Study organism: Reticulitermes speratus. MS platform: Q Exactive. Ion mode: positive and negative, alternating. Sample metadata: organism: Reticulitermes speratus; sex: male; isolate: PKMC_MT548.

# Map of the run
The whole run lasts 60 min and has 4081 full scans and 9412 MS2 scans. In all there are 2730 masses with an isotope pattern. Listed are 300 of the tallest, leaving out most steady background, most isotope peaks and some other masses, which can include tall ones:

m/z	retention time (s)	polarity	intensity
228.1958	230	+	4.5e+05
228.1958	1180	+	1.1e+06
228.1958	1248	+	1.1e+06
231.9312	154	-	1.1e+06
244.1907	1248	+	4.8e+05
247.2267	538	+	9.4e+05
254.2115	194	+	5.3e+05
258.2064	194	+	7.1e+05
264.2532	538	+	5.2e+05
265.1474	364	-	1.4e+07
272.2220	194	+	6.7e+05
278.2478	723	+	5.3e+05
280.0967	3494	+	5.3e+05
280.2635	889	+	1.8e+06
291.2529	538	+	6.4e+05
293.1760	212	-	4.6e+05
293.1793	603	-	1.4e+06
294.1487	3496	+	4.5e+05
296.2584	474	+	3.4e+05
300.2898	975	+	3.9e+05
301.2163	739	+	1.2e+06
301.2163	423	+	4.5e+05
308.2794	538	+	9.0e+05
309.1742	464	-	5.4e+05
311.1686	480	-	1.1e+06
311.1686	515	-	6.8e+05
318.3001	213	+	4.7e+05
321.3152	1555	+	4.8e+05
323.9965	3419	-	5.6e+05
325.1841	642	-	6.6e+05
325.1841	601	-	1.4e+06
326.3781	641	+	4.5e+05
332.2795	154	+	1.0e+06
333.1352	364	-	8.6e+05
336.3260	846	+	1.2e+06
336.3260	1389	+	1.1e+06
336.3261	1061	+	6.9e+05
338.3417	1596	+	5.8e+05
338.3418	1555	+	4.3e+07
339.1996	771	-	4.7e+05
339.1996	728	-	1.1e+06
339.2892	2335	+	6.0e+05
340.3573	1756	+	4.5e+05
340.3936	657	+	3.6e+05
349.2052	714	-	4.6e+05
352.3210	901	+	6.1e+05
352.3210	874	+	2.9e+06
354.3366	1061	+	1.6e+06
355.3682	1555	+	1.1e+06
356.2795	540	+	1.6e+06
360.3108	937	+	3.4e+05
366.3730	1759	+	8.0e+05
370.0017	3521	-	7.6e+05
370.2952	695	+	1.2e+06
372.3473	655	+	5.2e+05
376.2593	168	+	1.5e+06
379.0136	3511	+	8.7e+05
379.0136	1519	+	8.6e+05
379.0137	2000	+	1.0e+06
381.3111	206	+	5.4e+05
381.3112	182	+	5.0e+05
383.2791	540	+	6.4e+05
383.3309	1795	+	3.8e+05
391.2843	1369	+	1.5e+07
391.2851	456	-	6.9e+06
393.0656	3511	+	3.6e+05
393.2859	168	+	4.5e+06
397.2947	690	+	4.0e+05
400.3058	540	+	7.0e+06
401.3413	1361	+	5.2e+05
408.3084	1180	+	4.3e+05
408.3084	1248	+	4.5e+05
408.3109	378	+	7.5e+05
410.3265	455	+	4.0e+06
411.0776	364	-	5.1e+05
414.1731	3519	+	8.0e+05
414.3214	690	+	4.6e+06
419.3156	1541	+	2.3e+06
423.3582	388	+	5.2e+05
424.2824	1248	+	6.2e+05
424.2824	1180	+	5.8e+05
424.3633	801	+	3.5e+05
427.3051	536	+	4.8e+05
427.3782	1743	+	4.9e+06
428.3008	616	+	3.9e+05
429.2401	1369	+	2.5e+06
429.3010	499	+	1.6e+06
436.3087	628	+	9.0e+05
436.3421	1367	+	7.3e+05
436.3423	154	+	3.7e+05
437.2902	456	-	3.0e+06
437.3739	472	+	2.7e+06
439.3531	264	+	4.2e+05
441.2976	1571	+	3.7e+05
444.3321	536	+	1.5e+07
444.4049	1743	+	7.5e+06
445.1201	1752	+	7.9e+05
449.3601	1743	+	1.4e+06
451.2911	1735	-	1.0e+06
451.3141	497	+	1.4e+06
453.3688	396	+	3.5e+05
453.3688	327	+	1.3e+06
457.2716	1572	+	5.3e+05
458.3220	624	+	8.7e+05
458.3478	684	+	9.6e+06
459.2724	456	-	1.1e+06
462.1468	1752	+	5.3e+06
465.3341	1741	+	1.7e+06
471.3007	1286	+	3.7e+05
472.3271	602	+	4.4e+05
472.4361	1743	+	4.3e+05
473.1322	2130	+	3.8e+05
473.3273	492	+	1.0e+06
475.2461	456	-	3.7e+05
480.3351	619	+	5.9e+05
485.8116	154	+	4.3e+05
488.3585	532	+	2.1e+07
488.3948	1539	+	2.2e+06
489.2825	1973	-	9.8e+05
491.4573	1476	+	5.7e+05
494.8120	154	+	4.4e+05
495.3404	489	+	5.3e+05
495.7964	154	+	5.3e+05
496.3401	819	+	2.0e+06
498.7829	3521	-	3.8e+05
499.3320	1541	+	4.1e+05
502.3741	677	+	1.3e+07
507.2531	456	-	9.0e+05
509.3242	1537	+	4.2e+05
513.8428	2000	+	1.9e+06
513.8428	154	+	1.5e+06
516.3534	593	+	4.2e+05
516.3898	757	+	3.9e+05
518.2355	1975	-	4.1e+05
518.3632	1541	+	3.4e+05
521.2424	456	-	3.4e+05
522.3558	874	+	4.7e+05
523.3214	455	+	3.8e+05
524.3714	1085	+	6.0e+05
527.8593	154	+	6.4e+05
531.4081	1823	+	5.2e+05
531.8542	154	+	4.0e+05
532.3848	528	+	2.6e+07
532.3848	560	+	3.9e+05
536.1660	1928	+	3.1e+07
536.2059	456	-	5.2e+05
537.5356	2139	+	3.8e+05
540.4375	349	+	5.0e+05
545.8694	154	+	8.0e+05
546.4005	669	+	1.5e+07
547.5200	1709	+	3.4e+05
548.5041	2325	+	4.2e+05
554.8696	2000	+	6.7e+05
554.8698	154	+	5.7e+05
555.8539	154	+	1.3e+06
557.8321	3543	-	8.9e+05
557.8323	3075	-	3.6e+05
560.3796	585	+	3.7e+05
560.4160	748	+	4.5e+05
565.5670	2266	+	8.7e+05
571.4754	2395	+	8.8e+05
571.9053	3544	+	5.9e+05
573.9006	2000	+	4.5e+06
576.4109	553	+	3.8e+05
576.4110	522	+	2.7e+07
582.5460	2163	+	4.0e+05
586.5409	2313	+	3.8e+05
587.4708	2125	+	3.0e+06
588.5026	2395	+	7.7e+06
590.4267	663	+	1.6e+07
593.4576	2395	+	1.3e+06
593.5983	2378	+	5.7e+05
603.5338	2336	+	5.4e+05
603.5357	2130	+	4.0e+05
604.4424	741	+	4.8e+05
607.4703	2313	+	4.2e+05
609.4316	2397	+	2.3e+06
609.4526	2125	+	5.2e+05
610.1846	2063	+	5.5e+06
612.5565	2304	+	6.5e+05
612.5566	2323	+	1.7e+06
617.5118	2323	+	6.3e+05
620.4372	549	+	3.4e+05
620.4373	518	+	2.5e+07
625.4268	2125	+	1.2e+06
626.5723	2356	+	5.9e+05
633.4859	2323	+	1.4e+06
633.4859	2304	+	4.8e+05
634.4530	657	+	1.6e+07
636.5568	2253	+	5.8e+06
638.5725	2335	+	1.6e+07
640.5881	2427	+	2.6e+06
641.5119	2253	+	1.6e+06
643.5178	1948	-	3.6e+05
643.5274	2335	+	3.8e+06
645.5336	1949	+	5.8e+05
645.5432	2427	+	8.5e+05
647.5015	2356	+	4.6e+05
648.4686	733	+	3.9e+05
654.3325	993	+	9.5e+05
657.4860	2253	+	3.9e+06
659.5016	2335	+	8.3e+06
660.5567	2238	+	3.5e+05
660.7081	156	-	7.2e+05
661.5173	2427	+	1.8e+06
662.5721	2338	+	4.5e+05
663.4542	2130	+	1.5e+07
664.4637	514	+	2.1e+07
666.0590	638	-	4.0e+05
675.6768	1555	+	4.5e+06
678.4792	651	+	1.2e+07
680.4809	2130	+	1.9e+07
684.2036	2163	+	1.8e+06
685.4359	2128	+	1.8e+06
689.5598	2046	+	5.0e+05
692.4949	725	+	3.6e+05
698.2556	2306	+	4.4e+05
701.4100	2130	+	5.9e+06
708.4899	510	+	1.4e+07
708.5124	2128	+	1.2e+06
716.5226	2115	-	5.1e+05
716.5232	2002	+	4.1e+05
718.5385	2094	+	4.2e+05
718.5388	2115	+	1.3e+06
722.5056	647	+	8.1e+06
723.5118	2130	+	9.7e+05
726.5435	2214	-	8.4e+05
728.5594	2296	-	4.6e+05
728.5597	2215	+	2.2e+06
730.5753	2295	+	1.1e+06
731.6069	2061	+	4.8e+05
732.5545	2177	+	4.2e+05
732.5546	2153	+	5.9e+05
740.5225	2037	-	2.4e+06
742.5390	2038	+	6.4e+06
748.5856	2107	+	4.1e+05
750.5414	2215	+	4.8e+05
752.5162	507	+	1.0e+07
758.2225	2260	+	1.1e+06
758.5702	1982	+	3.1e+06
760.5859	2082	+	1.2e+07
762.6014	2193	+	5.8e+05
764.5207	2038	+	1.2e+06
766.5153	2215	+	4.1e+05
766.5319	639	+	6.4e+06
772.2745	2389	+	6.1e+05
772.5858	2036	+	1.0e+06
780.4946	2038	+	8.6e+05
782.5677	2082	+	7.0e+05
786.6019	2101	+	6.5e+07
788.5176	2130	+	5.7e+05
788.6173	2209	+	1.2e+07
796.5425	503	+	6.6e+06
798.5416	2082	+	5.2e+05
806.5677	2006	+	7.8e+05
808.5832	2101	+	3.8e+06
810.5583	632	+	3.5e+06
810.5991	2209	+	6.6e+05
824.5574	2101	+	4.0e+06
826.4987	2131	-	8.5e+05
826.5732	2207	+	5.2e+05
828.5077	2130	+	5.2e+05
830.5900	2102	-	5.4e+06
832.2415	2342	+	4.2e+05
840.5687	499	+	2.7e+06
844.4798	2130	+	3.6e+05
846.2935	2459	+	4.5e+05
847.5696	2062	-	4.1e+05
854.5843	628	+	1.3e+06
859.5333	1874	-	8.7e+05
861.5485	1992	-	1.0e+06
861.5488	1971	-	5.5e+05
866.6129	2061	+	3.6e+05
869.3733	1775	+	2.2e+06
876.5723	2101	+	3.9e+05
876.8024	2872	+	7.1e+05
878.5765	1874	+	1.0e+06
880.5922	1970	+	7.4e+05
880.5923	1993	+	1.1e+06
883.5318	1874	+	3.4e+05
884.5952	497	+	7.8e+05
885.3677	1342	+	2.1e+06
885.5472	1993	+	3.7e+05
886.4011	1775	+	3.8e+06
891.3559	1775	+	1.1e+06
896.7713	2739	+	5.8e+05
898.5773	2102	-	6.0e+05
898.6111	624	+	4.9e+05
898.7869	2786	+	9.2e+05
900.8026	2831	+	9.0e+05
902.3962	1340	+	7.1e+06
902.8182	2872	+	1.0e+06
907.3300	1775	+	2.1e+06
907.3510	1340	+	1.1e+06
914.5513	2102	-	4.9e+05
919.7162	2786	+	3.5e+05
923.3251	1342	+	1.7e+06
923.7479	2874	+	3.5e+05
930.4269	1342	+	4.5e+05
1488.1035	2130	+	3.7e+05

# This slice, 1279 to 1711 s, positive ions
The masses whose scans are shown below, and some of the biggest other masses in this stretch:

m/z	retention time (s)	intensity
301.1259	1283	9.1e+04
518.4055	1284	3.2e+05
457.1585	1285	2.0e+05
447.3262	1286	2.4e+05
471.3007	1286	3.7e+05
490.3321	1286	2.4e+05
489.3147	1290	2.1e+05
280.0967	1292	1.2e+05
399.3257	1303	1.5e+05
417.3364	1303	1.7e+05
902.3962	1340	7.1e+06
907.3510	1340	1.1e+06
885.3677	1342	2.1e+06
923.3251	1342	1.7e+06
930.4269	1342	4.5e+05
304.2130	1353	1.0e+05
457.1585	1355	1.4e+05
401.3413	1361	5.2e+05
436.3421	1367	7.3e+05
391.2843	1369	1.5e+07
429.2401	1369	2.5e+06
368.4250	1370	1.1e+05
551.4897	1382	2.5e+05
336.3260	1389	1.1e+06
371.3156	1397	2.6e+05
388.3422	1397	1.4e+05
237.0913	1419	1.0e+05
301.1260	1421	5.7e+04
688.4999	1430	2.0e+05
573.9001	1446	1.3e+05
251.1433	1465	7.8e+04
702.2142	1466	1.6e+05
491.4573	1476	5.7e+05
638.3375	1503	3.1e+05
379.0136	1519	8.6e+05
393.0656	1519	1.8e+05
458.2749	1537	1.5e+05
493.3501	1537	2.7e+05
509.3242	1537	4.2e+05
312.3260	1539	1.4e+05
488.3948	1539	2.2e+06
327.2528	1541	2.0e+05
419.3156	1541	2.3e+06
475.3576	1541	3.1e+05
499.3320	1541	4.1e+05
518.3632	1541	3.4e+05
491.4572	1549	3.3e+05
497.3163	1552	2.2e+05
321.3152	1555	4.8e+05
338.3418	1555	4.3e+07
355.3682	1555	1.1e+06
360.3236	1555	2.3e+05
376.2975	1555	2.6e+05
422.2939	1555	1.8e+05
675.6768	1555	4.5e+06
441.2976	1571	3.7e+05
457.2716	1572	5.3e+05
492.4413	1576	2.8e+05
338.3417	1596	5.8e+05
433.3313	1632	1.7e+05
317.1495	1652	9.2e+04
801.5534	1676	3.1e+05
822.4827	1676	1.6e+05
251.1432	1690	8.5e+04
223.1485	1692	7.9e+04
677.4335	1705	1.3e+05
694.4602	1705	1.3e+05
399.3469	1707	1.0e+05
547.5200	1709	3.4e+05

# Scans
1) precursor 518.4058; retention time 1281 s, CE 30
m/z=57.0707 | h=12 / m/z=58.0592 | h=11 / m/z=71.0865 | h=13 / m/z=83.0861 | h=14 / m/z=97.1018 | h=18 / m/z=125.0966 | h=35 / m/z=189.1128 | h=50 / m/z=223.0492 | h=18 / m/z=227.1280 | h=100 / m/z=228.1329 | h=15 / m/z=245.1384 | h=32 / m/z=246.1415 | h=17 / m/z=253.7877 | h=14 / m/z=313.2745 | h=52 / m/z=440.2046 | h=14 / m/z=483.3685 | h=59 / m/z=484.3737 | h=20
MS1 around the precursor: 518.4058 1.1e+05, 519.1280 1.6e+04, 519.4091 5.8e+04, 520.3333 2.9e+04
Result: Tentative composition C28H56NO7+.
Annotated peaks:
  m/z 57.0707 C4H9+
  m/z 71.0865 C5H11+
  m/z 83.0861 C6H11+
  m/z 97.1018 C7H13+
  m/z 125.0966 C8H13O+
  m/z 189.1128 C9H17O4+
  m/z 227.1280 C12H19O4+
  m/z 245.1384 C12H21O5+
  m/z 313.2745 C19H37O3+
  m/z 483.3685 C28H51O6+

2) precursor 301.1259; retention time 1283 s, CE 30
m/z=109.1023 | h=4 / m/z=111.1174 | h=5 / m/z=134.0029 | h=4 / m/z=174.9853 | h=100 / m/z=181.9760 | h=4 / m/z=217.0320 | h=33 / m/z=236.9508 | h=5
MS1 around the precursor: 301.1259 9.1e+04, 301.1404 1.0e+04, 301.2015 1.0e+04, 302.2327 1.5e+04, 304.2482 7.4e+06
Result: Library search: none. Formula candidates: C12H22NaO7+ 0.50; C18H21O2S+ 0.47. Top candidate: [M+Na]+ of C12H22O7. If C12H22NaO7+: peaks explained: 217.0320 C6H10NaO7+, 111.1174 C8H15+, 109.1023 C8H13+.

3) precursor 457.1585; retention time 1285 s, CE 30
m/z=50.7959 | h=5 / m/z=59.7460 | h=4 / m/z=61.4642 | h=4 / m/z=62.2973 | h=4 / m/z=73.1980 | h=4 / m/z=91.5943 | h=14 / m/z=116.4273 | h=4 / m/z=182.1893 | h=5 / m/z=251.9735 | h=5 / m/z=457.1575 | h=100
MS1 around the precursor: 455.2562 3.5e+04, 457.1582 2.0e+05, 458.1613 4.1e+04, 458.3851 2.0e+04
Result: Tentative composition C21H26N2NaO8+. This ion alone may not settle the call.

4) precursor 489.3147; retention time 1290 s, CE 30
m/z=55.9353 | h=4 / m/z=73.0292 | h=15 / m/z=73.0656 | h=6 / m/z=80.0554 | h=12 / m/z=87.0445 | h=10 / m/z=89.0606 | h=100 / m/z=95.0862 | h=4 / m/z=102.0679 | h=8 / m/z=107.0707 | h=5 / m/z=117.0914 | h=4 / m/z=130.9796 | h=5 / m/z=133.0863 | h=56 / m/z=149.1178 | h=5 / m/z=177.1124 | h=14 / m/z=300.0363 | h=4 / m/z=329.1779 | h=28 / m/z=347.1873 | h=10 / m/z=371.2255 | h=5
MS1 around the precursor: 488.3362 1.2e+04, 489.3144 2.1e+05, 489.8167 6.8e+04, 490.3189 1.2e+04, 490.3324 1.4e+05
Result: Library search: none. No confident formula.

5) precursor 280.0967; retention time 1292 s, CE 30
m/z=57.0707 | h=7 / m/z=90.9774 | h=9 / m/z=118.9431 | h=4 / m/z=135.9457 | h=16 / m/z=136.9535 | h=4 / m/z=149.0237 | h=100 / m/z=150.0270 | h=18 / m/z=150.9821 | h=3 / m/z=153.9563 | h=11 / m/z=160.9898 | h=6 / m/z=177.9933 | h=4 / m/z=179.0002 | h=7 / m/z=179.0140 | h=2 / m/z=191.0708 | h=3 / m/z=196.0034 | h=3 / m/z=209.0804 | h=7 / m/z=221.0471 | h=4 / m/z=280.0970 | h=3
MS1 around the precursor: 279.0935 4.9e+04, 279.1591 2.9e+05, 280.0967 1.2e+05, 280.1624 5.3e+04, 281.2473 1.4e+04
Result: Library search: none. Formula candidates: C17H14NO3+ 0.18.

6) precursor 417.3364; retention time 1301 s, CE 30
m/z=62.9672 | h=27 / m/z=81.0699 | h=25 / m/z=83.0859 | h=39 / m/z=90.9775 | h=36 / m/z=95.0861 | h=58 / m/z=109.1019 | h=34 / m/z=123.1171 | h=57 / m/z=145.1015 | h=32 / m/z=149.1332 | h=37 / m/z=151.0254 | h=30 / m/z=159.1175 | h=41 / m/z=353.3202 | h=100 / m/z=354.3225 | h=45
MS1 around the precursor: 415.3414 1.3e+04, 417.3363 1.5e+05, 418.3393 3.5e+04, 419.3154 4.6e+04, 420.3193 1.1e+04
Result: Likely formula C27H44O3 ([M+H]+, ion C27H45O3+). (p = 0.74).
Possible structures for C27H44O3 [M+H]+ (probability):
  CC=C(CCC(C)C1CCC2C3CCC4(O)OC(=O)CC4(C)C3CCC12C)C(C)C, p=10%
  CC(C)CCCC(C)C1CCC2C3CC(=O)OC4CC(=O)CCC4(C)C3CCC12C, p=6%
  Secalciferol, C=C1CCC(O)CC1=CC=C1CCCC2(C)C1CCC2C(C)CCC(O)C(C)(C)O, p=5%
  CC(C)CCCC(C)C1CCC2C3CC(=O)C4CC(=O)C(O)CC4(C)C3CCC12C, p=5%
  CC(C)CCCC(C)C1CCC2C3CC=C4CC(O)CCC4(C(=O)O)C3CCC12C (in silico), p=4%
  none of these, p=70%
Annotated peaks:
  m/z 81.0699 C6H9+
  m/z 83.0859 C6H11+
  m/z 95.0861 C7H11+
  m/z 109.1019 C8H13+
  m/z 123.1171 C9H15+
  m/z 145.1015 C11H13+
  m/z 149.1332 C11H17+
  m/z 159.1175 C12H15+

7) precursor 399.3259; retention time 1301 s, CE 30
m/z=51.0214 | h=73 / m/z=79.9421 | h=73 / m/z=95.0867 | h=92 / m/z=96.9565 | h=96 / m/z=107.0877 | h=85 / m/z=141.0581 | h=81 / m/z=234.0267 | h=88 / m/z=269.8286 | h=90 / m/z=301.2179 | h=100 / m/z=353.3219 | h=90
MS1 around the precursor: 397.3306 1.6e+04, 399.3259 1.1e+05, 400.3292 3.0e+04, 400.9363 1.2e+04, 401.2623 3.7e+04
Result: Tentative composition C27H43O2+. This ion alone may not settle the call. Some main peaks are unassigned, so the spectrum may be mixed.

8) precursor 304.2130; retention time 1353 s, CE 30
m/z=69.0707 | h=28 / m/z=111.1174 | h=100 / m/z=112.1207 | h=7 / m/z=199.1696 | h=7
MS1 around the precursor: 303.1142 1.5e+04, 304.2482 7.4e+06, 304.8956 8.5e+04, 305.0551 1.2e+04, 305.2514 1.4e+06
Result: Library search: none. No confident formula. The spectrum may be mixed.

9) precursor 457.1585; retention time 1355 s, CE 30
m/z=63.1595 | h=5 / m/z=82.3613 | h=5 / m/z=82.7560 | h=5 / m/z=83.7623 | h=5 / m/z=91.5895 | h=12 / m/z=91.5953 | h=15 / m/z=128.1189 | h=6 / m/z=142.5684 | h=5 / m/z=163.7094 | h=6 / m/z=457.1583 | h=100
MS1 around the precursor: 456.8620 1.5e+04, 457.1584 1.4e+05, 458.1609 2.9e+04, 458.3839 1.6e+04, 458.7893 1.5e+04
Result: Tentative composition C21H26N2NaO8+. This ion alone may not settle the call.

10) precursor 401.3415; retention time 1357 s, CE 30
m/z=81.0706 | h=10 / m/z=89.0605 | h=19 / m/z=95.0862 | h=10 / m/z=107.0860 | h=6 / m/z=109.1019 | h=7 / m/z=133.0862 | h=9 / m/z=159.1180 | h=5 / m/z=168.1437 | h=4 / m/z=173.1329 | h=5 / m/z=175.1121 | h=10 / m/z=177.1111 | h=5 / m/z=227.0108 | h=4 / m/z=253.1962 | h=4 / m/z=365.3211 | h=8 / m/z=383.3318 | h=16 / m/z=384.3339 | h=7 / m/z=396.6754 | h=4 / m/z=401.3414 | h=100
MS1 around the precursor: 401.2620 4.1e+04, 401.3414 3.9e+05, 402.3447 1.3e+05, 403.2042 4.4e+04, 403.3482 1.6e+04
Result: The ion is C27H45O2+. (p = 0.98). Class: Steroids and steroid derivatives.
Possible structures for C27H44O2 [M+H]+ (probability):
  alfacalcidol, C=C1C(=CC=C2CCCC3(C)C2CCC3C(C)CCCC(C)C)CC(O)CC1O, p=16%
  cholesta-5,7-dien-3beta,25-diol, CC(CCCC(C)(C)O)C1CCC2C3=CC=C4CC(O)CCC4(C)C3CCC21C, p=9%
  cholesta-5,7-dien-3beta,24S-diol, CC(C)C(O)CCC(C)C1CCC2C3=CC=C4CC(O)CCC4(C)C3CCC21C, p=8%
  Colestolone, CC(C)CCCC(C)C1CC(=O)C2=C3CCC4CC(O)CCC4(C)C3CCC21C, p=5%
  CC(C)CCCC(C)C1CCC2C3C(C=O)=C4CC(O)CCC4(C)C3CCC12C, p=5%
  none of these, p=57%
Annotated peaks:
  m/z 81.0706 C6H9+
  m/z 95.0862 C7H11+
  m/z 107.0860 C8H11+
  m/z 109.1019 C8H13+
  m/z 159.1180 C12H15+
  m/z 173.1329 C13H17+
  m/z 175.1121 C12H15O+
  m/z 365.3211 C27H41+
  m/z 383.3318 C27H43O+
  m/z 401.3414 precursor

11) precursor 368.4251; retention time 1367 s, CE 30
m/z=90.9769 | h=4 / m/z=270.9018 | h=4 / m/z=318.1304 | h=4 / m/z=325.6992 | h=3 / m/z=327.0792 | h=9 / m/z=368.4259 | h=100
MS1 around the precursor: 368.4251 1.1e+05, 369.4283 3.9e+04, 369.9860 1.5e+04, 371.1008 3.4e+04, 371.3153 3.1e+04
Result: Tentative composition C25H54N+.

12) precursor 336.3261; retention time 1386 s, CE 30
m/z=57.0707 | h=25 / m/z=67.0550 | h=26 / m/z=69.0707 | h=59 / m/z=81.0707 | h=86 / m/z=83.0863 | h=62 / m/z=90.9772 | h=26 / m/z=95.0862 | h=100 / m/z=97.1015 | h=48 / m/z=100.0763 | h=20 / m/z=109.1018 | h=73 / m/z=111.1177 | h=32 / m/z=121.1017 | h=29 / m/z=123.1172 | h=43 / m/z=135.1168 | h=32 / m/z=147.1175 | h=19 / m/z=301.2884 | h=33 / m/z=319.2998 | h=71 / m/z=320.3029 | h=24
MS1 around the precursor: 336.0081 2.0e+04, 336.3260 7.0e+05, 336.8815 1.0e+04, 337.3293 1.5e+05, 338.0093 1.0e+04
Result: Likely formula C22H41NO ([M+H]+, ion C22H42NO+). (p = 0.92).
Annotated peaks:
  m/z 57.0707 C4H9+
  m/z 67.0550 C5H7+
  m/z 69.0707 C5H9+
  m/z 81.0707 C6H9+
  m/z 83.0863 C6H11+
  m/z 95.0862 C7H11+
  m/z 97.1015 C7H13+
  m/z 100.0763 C5H10NO+
  m/z 109.1018 C8H13+
  m/z 111.1177 C8H15+
  m/z 121.1017 C9H13+
  m/z 123.1172 C9H15+
  m/z 135.1168 C10H15+
  m/z 147.1175 C11H15+
  m/z 319.2998 C22H39O+

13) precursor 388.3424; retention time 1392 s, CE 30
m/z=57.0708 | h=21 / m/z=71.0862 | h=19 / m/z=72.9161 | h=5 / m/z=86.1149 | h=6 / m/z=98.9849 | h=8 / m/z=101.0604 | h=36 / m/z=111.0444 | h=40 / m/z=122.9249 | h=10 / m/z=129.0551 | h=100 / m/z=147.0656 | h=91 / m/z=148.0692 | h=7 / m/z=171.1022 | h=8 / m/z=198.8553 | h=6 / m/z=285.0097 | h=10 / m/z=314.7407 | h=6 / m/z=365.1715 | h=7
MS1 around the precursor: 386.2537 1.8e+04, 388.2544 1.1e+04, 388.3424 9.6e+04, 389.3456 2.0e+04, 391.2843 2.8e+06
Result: [M+NH4]+ of C22H42O4: Di(2-ethylhexyl) adipate, CCCCC(CC)COC(=O)CCCCC(=O)OCC(CC)CCCC. (p = 0.91). Class: Fatty Acyls.
Possible structures for C22H42O4 [M+NH4]+ (probability):
  Di(2-ethylhexyl) adipate, CCCCC(CC)COC(=O)CCCCC(=O)OCC(CC)CCCC, p=91%
  none of these, p=9%
Annotated peaks:
  m/z 57.0708 C4H9+
  m/z 71.0862 C5H11+
  m/z 101.0604 C5H9O2+
  m/z 111.0444 C6H7O2+
  m/z 129.0551 C6H9O3+
  m/z 147.0656 C6H11O4+
  m/z 171.1022 C9H15O3+

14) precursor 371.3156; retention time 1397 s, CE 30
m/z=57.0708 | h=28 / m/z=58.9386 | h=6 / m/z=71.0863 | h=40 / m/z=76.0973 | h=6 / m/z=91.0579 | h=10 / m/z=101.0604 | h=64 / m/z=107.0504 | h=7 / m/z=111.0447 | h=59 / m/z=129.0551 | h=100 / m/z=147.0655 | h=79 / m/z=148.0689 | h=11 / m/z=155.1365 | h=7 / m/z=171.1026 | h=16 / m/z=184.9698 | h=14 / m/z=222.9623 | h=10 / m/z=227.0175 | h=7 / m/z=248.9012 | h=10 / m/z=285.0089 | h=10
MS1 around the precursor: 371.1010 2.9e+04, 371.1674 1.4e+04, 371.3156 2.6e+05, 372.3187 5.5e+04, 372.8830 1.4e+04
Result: Comes out with scan 13, and the two masses fit one molecule, C22H42O4, as [M+NH4]+ there and [M+H]+ here. [M+H]+ of C22H42O4, probably Di(2-ethylhexyl) adipate, CCCCC(CC)COC(=O)CCCCC(=O)OCC(CC)CCCC. (p = 0.86). Class: Fatty Acyls.
Possible structures for C22H42O4 [M+H]+ (probability):
  Di(2-ethylhexyl) adipate, CCCCC(CC)COC(=O)CCCCC(=O)OCC(CC)CCCC, p=86%
  none of these, p=14%
Annotated peaks:
  m/z 57.0708 C4H9+
  m/z 71.0863 C5H11+
  m/z 101.0604 C5H9O2+
  m/z 107.0504 C7H7O+
  m/z 111.0447 C6H7O2+
  m/z 129.0551 C6H9O3+
  m/z 147.0655 C6H11O4+
  m/z 171.1026 C9H15O3+

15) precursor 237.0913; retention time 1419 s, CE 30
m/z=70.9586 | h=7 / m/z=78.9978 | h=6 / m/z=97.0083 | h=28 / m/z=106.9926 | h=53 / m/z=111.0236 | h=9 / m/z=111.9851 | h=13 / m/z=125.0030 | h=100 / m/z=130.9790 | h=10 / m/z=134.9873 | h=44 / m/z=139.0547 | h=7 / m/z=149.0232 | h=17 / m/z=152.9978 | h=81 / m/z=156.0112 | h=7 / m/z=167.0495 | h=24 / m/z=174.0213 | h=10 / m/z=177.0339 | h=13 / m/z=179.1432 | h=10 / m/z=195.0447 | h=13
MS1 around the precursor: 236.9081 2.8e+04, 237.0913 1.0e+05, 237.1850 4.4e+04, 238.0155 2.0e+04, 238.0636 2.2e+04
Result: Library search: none. No confident formula. The spectrum may be mixed.

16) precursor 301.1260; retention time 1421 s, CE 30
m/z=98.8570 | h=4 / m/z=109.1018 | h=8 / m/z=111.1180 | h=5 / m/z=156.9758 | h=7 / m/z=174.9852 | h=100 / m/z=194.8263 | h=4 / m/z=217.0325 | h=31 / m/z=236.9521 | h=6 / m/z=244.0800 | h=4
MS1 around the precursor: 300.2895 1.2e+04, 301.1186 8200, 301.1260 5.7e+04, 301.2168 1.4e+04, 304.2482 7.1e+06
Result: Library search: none. Formula candidates: C12H22NaO7+ 0.31; C18H21O2S+ 0.21.

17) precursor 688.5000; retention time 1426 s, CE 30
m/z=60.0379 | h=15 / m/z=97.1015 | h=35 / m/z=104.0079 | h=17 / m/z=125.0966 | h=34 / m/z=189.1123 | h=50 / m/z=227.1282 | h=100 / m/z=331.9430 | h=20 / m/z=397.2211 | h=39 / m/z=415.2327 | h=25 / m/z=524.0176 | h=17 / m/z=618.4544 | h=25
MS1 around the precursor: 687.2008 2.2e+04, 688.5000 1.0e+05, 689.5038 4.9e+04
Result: Tentative composition C37H70NO10+.
Annotated peaks:
  m/z 97.1015 C7H13+
  m/z 125.0966 C8H13O+
  m/z 189.1123 C9H17O4+
  m/z 227.1282 C12H19O4+
  m/z 415.2327 C21H35O8+

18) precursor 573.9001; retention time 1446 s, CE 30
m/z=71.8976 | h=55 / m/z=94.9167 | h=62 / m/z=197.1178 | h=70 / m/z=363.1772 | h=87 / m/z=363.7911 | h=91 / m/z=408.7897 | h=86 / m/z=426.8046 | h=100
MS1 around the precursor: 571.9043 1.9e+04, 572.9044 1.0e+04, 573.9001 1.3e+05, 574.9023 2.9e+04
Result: Reads as inorganic or metal-containing ion. (p = 0.65)

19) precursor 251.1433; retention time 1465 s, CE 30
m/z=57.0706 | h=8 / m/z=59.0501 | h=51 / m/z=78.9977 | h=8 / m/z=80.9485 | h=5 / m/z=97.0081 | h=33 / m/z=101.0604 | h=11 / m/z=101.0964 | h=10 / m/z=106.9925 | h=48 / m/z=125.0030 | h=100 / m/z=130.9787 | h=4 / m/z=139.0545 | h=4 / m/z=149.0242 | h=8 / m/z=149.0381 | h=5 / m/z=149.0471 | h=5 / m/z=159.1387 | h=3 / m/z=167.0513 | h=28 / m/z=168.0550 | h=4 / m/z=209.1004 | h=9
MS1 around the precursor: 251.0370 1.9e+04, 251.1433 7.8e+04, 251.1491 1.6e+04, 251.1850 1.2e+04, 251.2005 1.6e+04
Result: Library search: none. No confident formula. The spectrum may be mixed.

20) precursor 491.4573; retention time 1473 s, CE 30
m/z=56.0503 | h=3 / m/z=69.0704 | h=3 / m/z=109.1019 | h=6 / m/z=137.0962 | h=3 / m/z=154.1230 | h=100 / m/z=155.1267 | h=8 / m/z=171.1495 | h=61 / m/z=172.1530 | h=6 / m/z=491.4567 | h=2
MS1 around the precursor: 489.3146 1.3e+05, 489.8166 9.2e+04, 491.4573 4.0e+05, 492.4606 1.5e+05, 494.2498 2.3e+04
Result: The ion is C31H59N2O2+. (p = 0.98).
Annotated peaks:
  m/z 109.1019 C8H13+
  m/z 154.1230 C9H16NO+
  m/z 171.1495 C9H19N2O+
  m/z 491.4567 precursor

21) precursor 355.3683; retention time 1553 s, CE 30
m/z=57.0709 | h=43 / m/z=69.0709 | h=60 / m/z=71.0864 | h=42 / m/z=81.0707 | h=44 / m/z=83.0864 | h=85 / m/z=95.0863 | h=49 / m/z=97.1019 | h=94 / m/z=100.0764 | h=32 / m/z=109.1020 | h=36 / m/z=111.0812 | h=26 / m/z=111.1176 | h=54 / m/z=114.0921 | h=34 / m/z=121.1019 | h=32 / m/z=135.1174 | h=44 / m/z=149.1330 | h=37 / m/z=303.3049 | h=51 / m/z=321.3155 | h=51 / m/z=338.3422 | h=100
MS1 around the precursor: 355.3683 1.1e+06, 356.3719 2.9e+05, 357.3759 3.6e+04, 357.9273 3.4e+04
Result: A weak lead: FA 22:1 amide, C22H43NO, [M+NH4]+. (p = 0.85).
Annotated peaks:
  m/z 57.0709 C4H9+
  m/z 69.0709 C5H9+
  m/z 71.0864 C5H11+
  m/z 81.0707 C6H9+
  m/z 83.0864 C6H11+
  m/z 95.0863 C7H11+
  m/z 97.1019 C7H13+
  m/z 100.0764 C5H10NO+
  m/z 109.1020 C8H13+
  m/z 111.0812 C7H11O+
  m/z 111.1176 C8H15+
  m/z 114.0921 C6H12NO+
  m/z 121.1019 C9H13+
  m/z 135.1174 C10H15+
  m/z 149.1330 C11H17+
  m/z 338.3422 C22H44NO+

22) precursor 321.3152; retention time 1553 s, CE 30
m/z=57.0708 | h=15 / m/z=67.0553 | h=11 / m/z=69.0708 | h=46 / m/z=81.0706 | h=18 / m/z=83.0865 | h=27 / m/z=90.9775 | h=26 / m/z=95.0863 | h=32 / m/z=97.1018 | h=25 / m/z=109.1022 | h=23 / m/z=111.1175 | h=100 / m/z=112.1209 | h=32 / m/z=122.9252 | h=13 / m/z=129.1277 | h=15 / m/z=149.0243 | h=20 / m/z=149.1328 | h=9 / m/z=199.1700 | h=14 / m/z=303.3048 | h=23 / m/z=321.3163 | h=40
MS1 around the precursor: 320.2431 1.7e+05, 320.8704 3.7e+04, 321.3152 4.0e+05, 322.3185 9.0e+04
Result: Appears at about the same time as scan 21, and together they fit one molecule, C22H43NO, as [M+NH4]+ there and [M+H-NH3]+ here. That would make the ion C22H41O+.
Annotated peaks:
  m/z 57.0708 C4H9+
  m/z 67.0553 C5H7+
  m/z 69.0708 C5H9+
  m/z 81.0706 C6H9+
  m/z 83.0865 C6H11+
  m/z 95.0863 C7H11+
  m/z 97.1018 C7H13+
  m/z 109.1022 C8H13+
  m/z 111.1175 C8H15+
  m/z 129.1277 C8H17O+
  m/z 149.1328 C11H17+
  m/z 303.3048 C22H39+
  m/z 321.3163 precursor

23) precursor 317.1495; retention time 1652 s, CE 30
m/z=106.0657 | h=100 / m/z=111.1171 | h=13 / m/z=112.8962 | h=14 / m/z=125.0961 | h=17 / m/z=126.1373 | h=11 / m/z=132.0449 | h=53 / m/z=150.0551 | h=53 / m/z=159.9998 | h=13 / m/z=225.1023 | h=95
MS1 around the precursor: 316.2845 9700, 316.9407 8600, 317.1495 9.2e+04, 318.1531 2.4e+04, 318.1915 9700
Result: Likely formula C17H20N2O4 ([M+H]+, ion C17H21N2O4+). (p = 0.72).
Possible structures for C17H20N2O4 [M+H]+ (probability):
  Nc1ccc(Cc2ccc(NC(=O)OCC(O)CO)cc2)cc1 (in silico), p=18%
  none of these, p=82%
Annotated peaks:
  m/z 106.0657 C7H8N+
  m/z 111.1171 C8H15+
  m/z 125.0961 C8H13O+
  m/z 132.0449 C8H6NO+
  m/z 150.0551 C8H8NO2+
  m/z 225.1023 C14H13N2O+

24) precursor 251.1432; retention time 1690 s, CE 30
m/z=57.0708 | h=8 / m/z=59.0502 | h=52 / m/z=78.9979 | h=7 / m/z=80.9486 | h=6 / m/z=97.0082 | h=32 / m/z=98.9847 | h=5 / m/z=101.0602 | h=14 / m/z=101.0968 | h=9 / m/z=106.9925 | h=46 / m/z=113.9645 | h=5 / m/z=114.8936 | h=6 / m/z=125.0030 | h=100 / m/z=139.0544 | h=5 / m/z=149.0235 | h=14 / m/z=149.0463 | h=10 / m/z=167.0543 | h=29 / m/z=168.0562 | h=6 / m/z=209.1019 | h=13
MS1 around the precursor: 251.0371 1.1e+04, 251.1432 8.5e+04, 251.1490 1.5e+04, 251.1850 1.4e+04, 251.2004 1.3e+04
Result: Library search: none. No confident formula.

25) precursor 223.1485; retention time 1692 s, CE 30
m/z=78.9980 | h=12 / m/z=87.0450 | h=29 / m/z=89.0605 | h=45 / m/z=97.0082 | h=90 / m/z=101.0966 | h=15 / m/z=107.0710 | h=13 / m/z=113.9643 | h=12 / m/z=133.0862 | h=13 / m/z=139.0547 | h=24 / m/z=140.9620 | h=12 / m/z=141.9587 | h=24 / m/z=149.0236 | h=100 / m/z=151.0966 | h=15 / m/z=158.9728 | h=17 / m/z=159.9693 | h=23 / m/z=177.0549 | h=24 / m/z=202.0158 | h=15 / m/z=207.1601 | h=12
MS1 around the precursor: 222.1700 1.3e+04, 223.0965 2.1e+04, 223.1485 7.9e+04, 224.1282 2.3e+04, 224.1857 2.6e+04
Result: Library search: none. No confident formula.

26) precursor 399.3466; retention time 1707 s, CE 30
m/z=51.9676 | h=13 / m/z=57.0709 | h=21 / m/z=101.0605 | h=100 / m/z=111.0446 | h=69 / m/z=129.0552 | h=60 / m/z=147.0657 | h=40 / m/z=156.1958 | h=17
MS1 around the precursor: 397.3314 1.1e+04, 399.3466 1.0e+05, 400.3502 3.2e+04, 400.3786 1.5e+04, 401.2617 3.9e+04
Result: Likely formula C24H46O4 ([M+H]+, ion C24H47O4+). (p = 0.96). Class: Fatty Acyls.
Possible structures for C24H46O4 [M+H]+ (probability):
  bis(7-methyloctyl) hexanedioate, CC(C)CCCCCCOC(=O)CCCCC(=O)OCCCCCCC(C)C, p=20%
  dinonyl hexanedioate, CCCCCCCCCOC(=O)CCCCC(=O)OCCCCCCCCC, p=4%
  none of these, p=76%
Annotated peaks:
  m/z 57.0709 C4H9+
  m/z 101.0605 C5H9O2+
  m/z 111.0446 C6H7O2+
  m/z 129.0552 C6H9O3+
  m/z 147.0657 C6H11O4+

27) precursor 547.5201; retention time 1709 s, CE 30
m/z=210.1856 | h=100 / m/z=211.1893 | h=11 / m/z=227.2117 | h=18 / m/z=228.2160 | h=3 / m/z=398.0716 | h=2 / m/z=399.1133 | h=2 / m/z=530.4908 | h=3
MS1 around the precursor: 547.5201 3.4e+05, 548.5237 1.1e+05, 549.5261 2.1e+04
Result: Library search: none. Formula candidates: C35H67N2O2+ 0.75. If C35H67N2O2+: fragment formulas: 227.2117 C13H27N2O+, 210.1856 C13H24NO+.

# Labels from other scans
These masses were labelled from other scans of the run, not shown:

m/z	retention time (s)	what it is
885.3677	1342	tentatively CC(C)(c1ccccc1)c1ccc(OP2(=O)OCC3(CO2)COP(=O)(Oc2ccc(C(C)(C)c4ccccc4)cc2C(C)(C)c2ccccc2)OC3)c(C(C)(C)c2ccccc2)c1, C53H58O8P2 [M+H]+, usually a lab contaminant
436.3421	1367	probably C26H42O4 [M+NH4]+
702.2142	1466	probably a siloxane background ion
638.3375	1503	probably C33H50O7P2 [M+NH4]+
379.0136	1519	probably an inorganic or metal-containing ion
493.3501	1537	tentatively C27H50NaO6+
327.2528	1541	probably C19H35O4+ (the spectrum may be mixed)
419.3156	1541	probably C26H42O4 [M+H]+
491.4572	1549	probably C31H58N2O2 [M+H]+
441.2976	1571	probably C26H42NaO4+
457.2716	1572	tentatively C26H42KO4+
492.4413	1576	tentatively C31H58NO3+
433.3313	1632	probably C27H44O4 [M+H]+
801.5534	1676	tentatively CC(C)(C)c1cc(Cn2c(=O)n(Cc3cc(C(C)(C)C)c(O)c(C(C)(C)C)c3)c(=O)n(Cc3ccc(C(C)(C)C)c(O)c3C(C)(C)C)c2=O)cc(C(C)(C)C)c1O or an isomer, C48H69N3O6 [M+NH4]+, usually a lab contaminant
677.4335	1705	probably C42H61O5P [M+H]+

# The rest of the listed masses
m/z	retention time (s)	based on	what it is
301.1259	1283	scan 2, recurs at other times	not assigned (perhaps background, or a peak's tail)
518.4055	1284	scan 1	tentatively C28H56NO7+
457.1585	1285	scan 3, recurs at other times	tentatively C21H26N2NaO8+ (perhaps background, or a peak's tail)
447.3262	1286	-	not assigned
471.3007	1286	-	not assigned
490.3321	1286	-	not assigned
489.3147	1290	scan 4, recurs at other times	not assigned (perhaps background, or a peak's tail)
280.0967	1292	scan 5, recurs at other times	not assigned (perhaps background, or a peak's tail)
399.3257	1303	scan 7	tentatively C27H43O2+ (the spectrum may be mixed)
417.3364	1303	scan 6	probably C27H44O3 [M+H]+
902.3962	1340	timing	probably [M+NH4]+ of the molecule that gives 885.3677 (C53H58O8P2), usually a lab contaminant
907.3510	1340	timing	probably [M+Na]+ of the molecule that gives 885.3677 (C53H58O8P2), usually a lab contaminant
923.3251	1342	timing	probably [M+K]+ of the molecule that gives 885.3677 (C53H58O8P2), usually a lab contaminant
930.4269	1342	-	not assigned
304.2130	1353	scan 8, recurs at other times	not assigned (perhaps background, or a peak's tail)
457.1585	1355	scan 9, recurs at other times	tentatively C21H26N2NaO8+ (perhaps background, or a peak's tail)
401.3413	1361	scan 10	C27H45O2+
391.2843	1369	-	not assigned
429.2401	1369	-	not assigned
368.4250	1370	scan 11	tentatively C25H54N+
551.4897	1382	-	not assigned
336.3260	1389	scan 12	probably C22H41NO [M+H]+
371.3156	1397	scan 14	likely Di(2-ethylhexyl) adipate, C22H42O4 [M+H]+, usually a lab contaminant
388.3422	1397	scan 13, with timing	probably [M+NH4]+ of the molecule that gives 371.3156 (likely Di(2-ethylhexyl) adipate), usually a lab contaminant
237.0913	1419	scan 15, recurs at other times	not assigned (perhaps background, or a peak's tail)
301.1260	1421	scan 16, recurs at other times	not assigned (perhaps background, or a peak's tail)
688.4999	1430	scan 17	tentatively C37H70NO10+
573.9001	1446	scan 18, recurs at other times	probably an inorganic or metal-containing ion (perhaps background, or a peak's tail)
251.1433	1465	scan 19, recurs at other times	not assigned (perhaps background, or a peak's tail)
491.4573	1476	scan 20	C31H59N2O2+
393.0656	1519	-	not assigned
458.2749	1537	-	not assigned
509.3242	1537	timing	probably [M+K]+ of the molecule that gives 493.3501 (tentatively C27H50O6)
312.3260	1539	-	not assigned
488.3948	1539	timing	probably [M+NH4]+ of the molecule that gives 493.3501 (tentatively C27H50O6)
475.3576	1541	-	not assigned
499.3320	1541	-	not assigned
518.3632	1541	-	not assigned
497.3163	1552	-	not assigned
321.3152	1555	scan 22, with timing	probably [M+H-NH3]+ of the molecule that gives 355.3682 (tentatively FA 22:1 amide), usually a lab contaminant
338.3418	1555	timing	probably [M+H]+ of the molecule that gives 355.3682 (tentatively FA 22:1 amide), usually a lab contaminant
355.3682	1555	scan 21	tentatively FA 22:1 amide, C22H43NO [M+NH4]+, usually a lab contaminant
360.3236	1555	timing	probably [M+Na]+ of the molecule that gives 355.3682 (tentatively FA 22:1 amide), usually a lab contaminant
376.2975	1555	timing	probably [M+K]+ of the molecule that gives 355.3682 (tentatively FA 22:1 amide), usually a lab contaminant
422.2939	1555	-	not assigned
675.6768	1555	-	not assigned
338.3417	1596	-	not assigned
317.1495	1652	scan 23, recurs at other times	probably C17H20N2O4 [M+H]+ (perhaps background, or a peak's tail)
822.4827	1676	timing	probably [M+K]+ of the molecule that gives 801.5534 (C48H69N3O6), usually a lab contaminant
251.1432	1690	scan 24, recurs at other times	not assigned (perhaps background, or a peak's tail)
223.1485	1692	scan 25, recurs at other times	not assigned (perhaps background, or a peak's tail)
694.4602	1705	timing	probably [M+NH4]+ of the molecule that gives 677.4335 (C42H61O5P)
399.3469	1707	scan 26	probably C24H46O4 [M+H]+
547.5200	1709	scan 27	not assigned

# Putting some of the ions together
- At 1342 s, 4 masses probably come from one molecule, tentatively CC(C)(c1ccccc1)c1ccc(OP2(=O)OCC3(CO2)COP(=O)(Oc2ccc(C(C)(C)c4ccccc4)cc2C(C)(C)c2ccccc2)OC3)c(C(C)(C)c2ccccc2)c1 (C53H58O8P2), usually a lab contaminant: 885.3677 [M+H]+, 907.3510 [M+Na]+, 902.3962 [M+NH4]+ and 923.3251 [M+K]+.
- At 1397 s, 2 masses probably come from one molecule, likely Di(2-ethylhexyl) adipate (C22H42O4), usually a lab contaminant: 371.3156 [M+H]+ and 388.3422 [M+NH4]+.
- At 1537 s, 3 masses probably come from one molecule, C27H50O6: 493.3501 [M+Na]+, 488.3948 [M+NH4]+ and 509.3242 [M+K]+.
- At 1555 s, 5 masses probably come from one molecule, tentatively FA 22:1 amide (C22H43NO), usually a lab contaminant: 355.3682 [M+NH4]+, 338.3418 [M+H]+, 360.3236 [M+Na]+, 376.2975 [M+K]+ and 321.3152 [M+H-NH3]+.
- At 1676 s, 2 masses probably come from one molecule, tentatively CC(C)(C)c1cc(Cn2c(=O)n(Cc3cc(C(C)(C)C)c(O)c(C(C)(C)C)c3)c(=O)n(Cc3ccc(C(C)(C)C)c(O)c3C(C)(C)C)c2=O)cc(C(C)(C)C)c1O or an isomer (C48H69N3O6), usually a lab contaminant: 801.5534 [M+NH4]+ and 822.4827 [M+K]+.
- At 1705 s, 2 masses probably come from one molecule, C42H61O5P: 677.4335 [M+H]+ and 694.4602 [M+NH4]+.